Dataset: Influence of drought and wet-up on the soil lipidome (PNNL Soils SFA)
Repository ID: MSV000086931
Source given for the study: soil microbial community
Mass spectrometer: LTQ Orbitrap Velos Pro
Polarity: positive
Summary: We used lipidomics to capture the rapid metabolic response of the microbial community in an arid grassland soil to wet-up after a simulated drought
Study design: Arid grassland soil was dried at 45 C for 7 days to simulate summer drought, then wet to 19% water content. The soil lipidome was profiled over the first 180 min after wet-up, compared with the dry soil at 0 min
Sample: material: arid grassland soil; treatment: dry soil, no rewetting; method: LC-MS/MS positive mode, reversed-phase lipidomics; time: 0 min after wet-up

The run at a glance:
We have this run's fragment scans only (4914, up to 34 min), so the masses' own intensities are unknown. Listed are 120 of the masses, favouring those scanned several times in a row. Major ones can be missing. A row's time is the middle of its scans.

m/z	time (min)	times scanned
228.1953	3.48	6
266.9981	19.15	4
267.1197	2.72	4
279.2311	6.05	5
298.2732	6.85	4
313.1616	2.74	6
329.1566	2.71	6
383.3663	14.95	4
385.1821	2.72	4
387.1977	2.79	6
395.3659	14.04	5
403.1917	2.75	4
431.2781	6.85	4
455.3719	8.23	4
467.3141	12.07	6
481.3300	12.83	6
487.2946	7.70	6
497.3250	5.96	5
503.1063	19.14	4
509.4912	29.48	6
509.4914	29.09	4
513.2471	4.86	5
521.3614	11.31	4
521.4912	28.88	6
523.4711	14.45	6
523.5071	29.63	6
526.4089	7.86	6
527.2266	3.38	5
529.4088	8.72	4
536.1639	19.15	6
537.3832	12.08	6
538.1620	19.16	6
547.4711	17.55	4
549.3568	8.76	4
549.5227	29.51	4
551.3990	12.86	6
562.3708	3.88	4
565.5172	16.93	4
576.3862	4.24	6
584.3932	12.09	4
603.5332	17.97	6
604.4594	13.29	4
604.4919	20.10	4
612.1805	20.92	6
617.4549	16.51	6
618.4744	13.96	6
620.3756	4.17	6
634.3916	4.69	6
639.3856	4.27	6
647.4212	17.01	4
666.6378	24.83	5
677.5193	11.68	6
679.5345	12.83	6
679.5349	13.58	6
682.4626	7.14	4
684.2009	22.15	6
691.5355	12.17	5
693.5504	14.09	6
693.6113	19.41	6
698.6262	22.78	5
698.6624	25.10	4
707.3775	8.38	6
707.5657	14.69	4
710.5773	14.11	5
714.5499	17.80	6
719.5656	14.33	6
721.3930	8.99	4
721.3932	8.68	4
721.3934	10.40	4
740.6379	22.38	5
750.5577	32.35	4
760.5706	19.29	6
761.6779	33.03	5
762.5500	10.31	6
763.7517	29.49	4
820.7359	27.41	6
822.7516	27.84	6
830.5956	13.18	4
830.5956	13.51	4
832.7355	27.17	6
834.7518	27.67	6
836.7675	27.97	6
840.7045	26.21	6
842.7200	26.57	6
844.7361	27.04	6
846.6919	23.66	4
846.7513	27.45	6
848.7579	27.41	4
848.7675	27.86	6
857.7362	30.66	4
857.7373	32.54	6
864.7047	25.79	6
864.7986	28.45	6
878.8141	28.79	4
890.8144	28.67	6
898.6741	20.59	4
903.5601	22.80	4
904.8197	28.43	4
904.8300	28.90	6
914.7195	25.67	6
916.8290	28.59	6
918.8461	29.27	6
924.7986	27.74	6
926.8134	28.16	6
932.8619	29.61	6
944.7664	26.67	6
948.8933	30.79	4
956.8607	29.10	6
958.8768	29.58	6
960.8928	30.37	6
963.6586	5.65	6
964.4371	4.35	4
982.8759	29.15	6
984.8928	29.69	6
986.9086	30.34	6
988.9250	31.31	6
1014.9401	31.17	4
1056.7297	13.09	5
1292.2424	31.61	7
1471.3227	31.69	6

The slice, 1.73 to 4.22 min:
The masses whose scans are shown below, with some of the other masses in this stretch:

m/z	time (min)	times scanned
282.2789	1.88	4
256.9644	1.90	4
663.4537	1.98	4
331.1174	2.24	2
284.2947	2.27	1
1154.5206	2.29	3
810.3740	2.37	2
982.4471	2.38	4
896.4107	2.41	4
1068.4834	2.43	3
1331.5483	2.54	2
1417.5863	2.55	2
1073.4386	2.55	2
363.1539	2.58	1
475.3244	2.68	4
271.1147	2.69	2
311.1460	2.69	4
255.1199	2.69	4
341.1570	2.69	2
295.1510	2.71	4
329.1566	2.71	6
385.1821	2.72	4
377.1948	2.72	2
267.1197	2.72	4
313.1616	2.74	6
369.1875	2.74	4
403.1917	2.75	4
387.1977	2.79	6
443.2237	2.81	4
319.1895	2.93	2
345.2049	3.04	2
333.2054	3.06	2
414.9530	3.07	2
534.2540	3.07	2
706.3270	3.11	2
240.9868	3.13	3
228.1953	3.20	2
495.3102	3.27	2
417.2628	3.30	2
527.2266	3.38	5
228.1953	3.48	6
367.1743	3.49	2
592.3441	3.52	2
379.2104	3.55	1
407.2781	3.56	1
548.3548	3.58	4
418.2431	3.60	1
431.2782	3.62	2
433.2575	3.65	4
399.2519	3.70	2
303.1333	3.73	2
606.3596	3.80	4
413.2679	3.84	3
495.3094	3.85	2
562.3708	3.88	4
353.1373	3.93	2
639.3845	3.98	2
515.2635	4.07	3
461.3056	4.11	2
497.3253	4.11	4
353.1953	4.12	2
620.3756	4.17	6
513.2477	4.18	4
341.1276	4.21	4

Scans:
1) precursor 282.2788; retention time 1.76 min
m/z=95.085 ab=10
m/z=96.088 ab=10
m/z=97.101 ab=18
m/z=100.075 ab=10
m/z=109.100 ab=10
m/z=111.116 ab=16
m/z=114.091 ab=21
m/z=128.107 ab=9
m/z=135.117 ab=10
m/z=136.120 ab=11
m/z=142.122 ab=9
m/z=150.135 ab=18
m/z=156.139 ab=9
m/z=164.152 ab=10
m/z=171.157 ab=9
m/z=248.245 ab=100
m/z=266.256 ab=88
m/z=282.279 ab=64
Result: Assigned ions: 135.117 C10H15+, 114.091 C6H12NO+, 111.116 C8H15+, 109.100 C8H13+, 100.075 C5H10NO+, 97.101 C7H13+. Ion formula C18H36NO+; adduct and structure open. Much of the strong signal is not assigned to this ion.

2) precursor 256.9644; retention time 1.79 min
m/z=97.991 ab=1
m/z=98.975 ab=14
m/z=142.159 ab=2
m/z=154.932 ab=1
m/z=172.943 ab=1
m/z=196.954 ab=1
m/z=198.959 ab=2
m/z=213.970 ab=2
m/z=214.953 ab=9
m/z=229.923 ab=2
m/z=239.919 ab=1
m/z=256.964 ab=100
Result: Reads as inorganic or metal-containing ion.

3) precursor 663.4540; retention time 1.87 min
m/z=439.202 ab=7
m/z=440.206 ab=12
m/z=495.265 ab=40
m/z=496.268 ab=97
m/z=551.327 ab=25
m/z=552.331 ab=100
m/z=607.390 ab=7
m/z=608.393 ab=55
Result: Ion formula C42H64O4P+; adduct and structure open. Much of the strong signal is not assigned to this ion.

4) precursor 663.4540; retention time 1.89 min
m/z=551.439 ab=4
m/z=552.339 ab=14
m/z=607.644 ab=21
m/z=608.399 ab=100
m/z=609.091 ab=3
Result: Likely Tris(2,4-di-tert-butylphenyl)phosphate, CC(C)(C)c1ccc(OP(=O)(Oc2ccc(C(C)(C)C)cc2C(C)(C)C)Oc2ccc(C(C)(C)C)cc2C(C)(C)C)c(C(C)(C)C)c1 (C42H63O4P, [M+H]+). This scan alone may not settle the call.
Candidates for C42H63O4P [M+H]+, with the chance of each:
0.77 Tris(2,4-di-tert-butylphenyl)phosphate, CC(C)(C)c1ccc(OP(=O)(Oc2ccc(C(C)(C)C)cc2C(C)(C)C)Oc2ccc(C(C)(C)C)cc2C(C)(C)C)c(C(C)(C)C)c1
0.23 not listed

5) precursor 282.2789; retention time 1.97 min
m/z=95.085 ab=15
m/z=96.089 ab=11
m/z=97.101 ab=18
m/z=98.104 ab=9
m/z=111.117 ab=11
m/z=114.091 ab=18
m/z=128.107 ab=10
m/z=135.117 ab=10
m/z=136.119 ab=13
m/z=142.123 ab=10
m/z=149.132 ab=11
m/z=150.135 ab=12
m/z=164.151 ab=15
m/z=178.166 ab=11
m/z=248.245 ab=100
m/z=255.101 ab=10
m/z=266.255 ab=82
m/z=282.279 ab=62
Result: Assigned product ions: 114.091 C6H12NO+, 97.101 C7H13+. Ion formula C18H36NO+; adduct and structure open. Much of the strong signal is not assigned to this ion.

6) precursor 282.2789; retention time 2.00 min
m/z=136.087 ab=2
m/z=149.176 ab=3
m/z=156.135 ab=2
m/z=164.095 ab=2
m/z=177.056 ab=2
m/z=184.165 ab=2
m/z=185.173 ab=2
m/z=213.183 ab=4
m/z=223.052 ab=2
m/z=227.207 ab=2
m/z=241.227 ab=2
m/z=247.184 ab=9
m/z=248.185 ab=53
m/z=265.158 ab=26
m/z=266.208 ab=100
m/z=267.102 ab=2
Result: Best ion formula, uncertain: C18H36NO+. This scan alone may not settle the call. Much of the strong signal is not assigned to this ion.

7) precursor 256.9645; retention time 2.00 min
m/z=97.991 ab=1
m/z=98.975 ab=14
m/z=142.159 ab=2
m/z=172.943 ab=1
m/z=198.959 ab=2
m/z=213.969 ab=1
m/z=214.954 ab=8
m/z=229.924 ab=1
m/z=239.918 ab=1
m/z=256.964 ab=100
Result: Reads as inorganic or metal-containing ion.

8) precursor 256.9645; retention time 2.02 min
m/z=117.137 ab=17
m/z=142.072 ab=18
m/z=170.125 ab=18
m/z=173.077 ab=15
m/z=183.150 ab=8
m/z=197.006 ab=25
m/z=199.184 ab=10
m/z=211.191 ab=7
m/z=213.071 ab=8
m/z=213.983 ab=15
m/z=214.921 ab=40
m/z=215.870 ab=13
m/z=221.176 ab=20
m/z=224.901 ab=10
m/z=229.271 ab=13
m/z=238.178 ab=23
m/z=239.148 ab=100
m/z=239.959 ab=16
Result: Reads as inorganic or metal-containing ion. This scan alone may not settle the call.

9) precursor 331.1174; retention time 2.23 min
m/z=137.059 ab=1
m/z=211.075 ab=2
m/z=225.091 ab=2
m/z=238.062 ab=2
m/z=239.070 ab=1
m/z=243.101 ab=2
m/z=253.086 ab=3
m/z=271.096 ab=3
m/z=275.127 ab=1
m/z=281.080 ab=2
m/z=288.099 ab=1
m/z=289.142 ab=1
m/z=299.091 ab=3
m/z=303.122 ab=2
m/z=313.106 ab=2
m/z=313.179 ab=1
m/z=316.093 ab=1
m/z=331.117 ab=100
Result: Assigned product ions: 299.091 C17H15O5+, 271.096 C16H15O4+, 253.086 C16H13O3+. C18H19O6+; most likely C18H18O6 as [M+H]+. No structure assigned.
Candidates for C18H18O6 [M+H]+, with the chance of each:
0.08 COc1cc(C(C=O)=Cc2cc(OC)c(O)c(OC)c2)ccc1O (in silico)
0.03 COc1cc(C#Cc2cc(OC)c(O)c(OC)c2)cc(OC)c1O
0.03 COc1cc(CCc2cc(C=O)c(O)c(OC)c2)cc(C=O)c1O
0.03 COc1cc(C=C(C=O)c2cc(OC)c(O)c(OC)c2)ccc1O (in silico)
0.83 not listed

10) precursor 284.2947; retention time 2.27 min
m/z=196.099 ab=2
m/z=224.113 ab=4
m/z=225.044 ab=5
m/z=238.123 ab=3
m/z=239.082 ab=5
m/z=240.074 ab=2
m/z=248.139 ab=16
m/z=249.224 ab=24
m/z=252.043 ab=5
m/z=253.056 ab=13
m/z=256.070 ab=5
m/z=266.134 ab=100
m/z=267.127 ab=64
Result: Best ion formula, uncertain: C18H38NO+. Much of the strong signal is not assigned to this ion.

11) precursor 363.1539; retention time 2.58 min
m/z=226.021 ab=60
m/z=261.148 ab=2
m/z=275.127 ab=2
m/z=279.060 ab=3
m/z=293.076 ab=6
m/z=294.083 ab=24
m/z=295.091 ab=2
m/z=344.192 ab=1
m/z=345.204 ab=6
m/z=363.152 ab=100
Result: Tentative formulas, best first: C18H23N2O6+, score 0.47.

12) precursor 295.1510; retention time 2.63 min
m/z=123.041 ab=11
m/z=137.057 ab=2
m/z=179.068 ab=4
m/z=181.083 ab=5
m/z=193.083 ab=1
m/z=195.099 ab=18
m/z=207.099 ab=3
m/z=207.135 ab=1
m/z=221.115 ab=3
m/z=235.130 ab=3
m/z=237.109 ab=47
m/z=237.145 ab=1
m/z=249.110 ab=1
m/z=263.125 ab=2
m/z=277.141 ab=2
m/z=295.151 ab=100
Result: Fragments: 237.109 C11H18NaO4+, 195.099 C9H16NaO3+. C14H24NaO5+; most likely C14H24O5 as [M+Na]+. No structure assigned.

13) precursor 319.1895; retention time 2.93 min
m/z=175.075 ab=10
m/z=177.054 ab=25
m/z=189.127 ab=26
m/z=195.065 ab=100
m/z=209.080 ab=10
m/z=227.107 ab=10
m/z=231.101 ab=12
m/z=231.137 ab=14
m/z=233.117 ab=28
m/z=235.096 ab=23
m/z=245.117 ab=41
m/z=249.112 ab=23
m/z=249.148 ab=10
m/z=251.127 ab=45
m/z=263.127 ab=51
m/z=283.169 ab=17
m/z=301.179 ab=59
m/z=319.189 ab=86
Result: Assigned product ions: 301.179 C19H25O3+, 263.127 C15H19O4+, 195.065 C10H11O4+. Ion formula C19H27O4+; adduct and structure open.

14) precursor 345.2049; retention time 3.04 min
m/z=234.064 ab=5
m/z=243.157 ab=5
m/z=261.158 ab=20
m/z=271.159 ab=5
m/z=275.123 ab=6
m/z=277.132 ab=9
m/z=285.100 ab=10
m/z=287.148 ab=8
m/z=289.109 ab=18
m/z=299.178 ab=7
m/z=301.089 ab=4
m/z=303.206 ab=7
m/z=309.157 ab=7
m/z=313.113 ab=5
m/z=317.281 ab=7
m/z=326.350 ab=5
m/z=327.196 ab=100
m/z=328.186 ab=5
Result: Peaks explained: 327.196 C21H27O3+, 243.157 C13H23O4+. Ion formula C21H29O4+; adduct and structure open.
Candidates for C21H28O4 [M+H]+, with the chance of each:
0.46 21-hydroxypregn-4-ene-3,11,20-trione, CC12CCC(=O)C=C1CCC1C2C(=O)CC2(C)C(C(=O)CO)CCC12
0.08 TaiwaniaquinolD, COc1c(O)c2c(c(O)c1C(C)C)C(C=O)=C1C(C)(C)CCCC12C
0.46 not listed

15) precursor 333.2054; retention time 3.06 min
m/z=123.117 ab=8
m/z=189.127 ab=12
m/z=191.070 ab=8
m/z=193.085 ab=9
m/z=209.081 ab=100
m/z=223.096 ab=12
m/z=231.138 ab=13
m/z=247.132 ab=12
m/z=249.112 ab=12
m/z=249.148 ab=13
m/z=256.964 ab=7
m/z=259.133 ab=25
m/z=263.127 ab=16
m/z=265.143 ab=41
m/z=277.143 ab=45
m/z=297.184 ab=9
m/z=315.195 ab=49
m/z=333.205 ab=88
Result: Peaks explained: 315.195 C20H27O3+, 277.143 C16H21O4+, 209.081 C11H13O4+. Ion formula C20H29O4+; adduct and structure open.

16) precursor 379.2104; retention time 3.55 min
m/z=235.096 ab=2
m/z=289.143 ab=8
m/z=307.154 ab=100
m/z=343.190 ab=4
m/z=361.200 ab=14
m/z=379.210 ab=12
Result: Peaks explained: 361.200 C21H29O5+, 307.154 C17H23O5+, 289.143 C17H21O4+. Ion formula C21H31O6+; adduct and structure open.

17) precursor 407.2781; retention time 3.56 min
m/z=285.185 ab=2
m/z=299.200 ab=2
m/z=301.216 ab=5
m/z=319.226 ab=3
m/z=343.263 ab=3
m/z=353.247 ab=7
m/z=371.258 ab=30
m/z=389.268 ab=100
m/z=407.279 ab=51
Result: Assigned ions: 389.268 C24H37O4+, 371.258 C24H35O3+. Ion formula C24H39O5+; adduct and structure open.

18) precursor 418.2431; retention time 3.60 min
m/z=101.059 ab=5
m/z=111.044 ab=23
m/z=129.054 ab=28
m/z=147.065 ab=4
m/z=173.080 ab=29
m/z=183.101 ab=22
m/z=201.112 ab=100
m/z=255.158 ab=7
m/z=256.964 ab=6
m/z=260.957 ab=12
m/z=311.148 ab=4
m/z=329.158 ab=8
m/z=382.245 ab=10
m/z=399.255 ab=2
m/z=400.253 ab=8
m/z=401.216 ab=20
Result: Peaks explained: 201.112 C10H17O4+, 173.080 C8H13O4+. Ion formula C20H36NO8+; adduct and structure open.

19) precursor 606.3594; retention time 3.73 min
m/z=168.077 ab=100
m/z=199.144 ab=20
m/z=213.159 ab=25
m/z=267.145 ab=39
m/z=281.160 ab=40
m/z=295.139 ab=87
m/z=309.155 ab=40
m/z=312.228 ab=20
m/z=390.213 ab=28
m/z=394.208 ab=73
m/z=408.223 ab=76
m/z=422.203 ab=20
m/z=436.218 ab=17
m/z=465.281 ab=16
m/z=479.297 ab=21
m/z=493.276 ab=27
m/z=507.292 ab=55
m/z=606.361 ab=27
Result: Unknown.

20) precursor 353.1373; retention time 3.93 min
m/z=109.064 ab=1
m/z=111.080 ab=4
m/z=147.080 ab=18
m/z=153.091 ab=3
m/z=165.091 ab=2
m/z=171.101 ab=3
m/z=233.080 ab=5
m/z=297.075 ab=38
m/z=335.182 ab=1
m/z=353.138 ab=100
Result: Fragment formulas: 297.075 C17H13O5+, 233.080 C13H13O4+, 147.080 C10H11O+, 111.080 C7H11O+. Ion formula C21H21O5+; adduct and structure open.

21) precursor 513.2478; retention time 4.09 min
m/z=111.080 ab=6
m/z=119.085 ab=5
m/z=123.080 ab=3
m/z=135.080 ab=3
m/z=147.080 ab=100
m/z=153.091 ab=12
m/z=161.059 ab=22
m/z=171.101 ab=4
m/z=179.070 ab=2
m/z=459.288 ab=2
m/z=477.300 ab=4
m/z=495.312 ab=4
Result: Tentative formulas, best first: C29H37O8+, score 0.45. Low-mass fragments fit 111.080 C7H11O+.

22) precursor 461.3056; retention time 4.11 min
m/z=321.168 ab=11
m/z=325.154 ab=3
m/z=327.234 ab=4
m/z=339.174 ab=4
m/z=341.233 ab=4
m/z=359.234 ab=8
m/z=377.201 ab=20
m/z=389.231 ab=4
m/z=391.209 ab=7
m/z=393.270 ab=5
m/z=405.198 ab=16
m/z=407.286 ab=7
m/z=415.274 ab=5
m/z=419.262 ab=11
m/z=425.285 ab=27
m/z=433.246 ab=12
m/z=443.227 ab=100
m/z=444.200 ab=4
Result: Best ion formula, uncertain: C31H41O3+. Possibly formed in the source. Much of the strong signal is not assigned to this ion.

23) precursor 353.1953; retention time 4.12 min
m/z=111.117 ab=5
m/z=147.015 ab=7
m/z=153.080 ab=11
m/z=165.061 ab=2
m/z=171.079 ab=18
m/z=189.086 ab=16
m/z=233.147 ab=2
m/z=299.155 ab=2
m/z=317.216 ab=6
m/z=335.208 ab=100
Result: Ion formula C19H29O6+; adduct and structure open. This scan alone may not settle the call. Much of the strong signal is not assigned to this ion.

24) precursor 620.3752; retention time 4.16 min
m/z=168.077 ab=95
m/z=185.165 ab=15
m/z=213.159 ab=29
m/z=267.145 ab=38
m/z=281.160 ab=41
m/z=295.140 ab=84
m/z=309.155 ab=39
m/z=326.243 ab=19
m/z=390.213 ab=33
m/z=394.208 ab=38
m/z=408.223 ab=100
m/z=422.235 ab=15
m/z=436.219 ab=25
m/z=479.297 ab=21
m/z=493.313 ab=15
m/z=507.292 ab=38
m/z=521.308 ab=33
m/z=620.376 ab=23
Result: Not annotated.

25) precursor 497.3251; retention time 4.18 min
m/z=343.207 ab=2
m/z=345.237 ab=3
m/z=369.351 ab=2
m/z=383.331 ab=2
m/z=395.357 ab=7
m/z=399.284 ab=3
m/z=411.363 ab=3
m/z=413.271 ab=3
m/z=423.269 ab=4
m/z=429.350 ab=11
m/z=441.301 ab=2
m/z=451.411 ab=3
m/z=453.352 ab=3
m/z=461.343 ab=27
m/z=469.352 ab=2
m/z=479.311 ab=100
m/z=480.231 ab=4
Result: Ion formula C31H45O5+; adduct and structure open. This scan alone may not settle the call.

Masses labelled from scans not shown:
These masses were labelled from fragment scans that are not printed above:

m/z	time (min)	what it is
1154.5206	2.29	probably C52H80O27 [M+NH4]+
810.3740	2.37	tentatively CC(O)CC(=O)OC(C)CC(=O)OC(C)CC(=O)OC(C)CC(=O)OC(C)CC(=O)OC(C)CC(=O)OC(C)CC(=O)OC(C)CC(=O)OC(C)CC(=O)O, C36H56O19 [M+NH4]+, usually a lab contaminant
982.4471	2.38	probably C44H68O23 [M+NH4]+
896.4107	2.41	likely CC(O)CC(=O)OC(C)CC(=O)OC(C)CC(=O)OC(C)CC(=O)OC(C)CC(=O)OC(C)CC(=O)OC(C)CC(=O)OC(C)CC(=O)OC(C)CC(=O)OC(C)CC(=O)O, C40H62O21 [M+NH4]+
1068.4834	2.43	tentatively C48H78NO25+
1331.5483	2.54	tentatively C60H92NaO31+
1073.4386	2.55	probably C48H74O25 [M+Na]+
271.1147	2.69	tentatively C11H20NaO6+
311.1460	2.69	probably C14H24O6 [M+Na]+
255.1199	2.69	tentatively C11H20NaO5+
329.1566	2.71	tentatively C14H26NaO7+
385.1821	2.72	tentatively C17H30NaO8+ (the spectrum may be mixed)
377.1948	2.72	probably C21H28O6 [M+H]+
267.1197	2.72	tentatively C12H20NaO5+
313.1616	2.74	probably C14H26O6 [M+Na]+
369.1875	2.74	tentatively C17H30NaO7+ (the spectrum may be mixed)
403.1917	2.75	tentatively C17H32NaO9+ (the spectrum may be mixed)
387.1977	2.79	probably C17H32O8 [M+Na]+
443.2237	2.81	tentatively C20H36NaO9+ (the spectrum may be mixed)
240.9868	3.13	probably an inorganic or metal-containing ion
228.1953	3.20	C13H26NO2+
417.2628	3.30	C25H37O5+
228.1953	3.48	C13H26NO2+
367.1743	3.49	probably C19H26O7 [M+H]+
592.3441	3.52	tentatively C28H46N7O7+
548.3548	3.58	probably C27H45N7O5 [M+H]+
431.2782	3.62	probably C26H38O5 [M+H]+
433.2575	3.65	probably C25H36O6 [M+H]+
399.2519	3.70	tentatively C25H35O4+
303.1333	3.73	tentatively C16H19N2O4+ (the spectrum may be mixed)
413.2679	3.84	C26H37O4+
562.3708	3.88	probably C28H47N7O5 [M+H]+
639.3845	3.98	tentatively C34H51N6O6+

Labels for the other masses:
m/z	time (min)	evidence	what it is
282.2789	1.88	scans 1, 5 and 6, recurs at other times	probably C18H36NO+ (the spectrum may be mixed) (perhaps background, or a peak's tail)
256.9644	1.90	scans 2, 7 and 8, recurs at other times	probably an inorganic or metal-containing ion (perhaps background, or a peak's tail)
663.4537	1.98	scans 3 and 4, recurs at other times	likely Tris(2,4-di-tert-butylphenyl)phosphate, C42H63O4P [M+H]+, usually a lab contaminant (perhaps background, or a peak's tail)
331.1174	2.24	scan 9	probably C18H18O6 [M+H]+
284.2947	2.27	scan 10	tentatively C18H38NO+ (the spectrum may be mixed)
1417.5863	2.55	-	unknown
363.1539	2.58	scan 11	unknown
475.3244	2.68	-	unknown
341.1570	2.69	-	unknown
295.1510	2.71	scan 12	probably C14H24O5 [M+Na]+
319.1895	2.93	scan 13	C19H27O4+
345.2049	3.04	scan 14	C21H29O4+
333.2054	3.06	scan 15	C20H29O4+
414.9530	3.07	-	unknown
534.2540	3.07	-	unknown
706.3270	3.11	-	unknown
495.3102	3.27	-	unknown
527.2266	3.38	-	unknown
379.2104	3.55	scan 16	C21H31O6+
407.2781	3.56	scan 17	C24H39O5+
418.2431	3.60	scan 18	C20H36NO8+
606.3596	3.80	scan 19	unknown
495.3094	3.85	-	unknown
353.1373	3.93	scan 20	C21H21O5+
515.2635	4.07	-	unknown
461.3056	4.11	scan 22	tentatively C31H41O3+ (the spectrum may be mixed)
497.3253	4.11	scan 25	probably C31H45O5+
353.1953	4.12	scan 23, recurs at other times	probably C19H29O6+ (the spectrum may be mixed) (perhaps background, or a peak's tail)
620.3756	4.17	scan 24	unknown
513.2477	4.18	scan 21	unknown
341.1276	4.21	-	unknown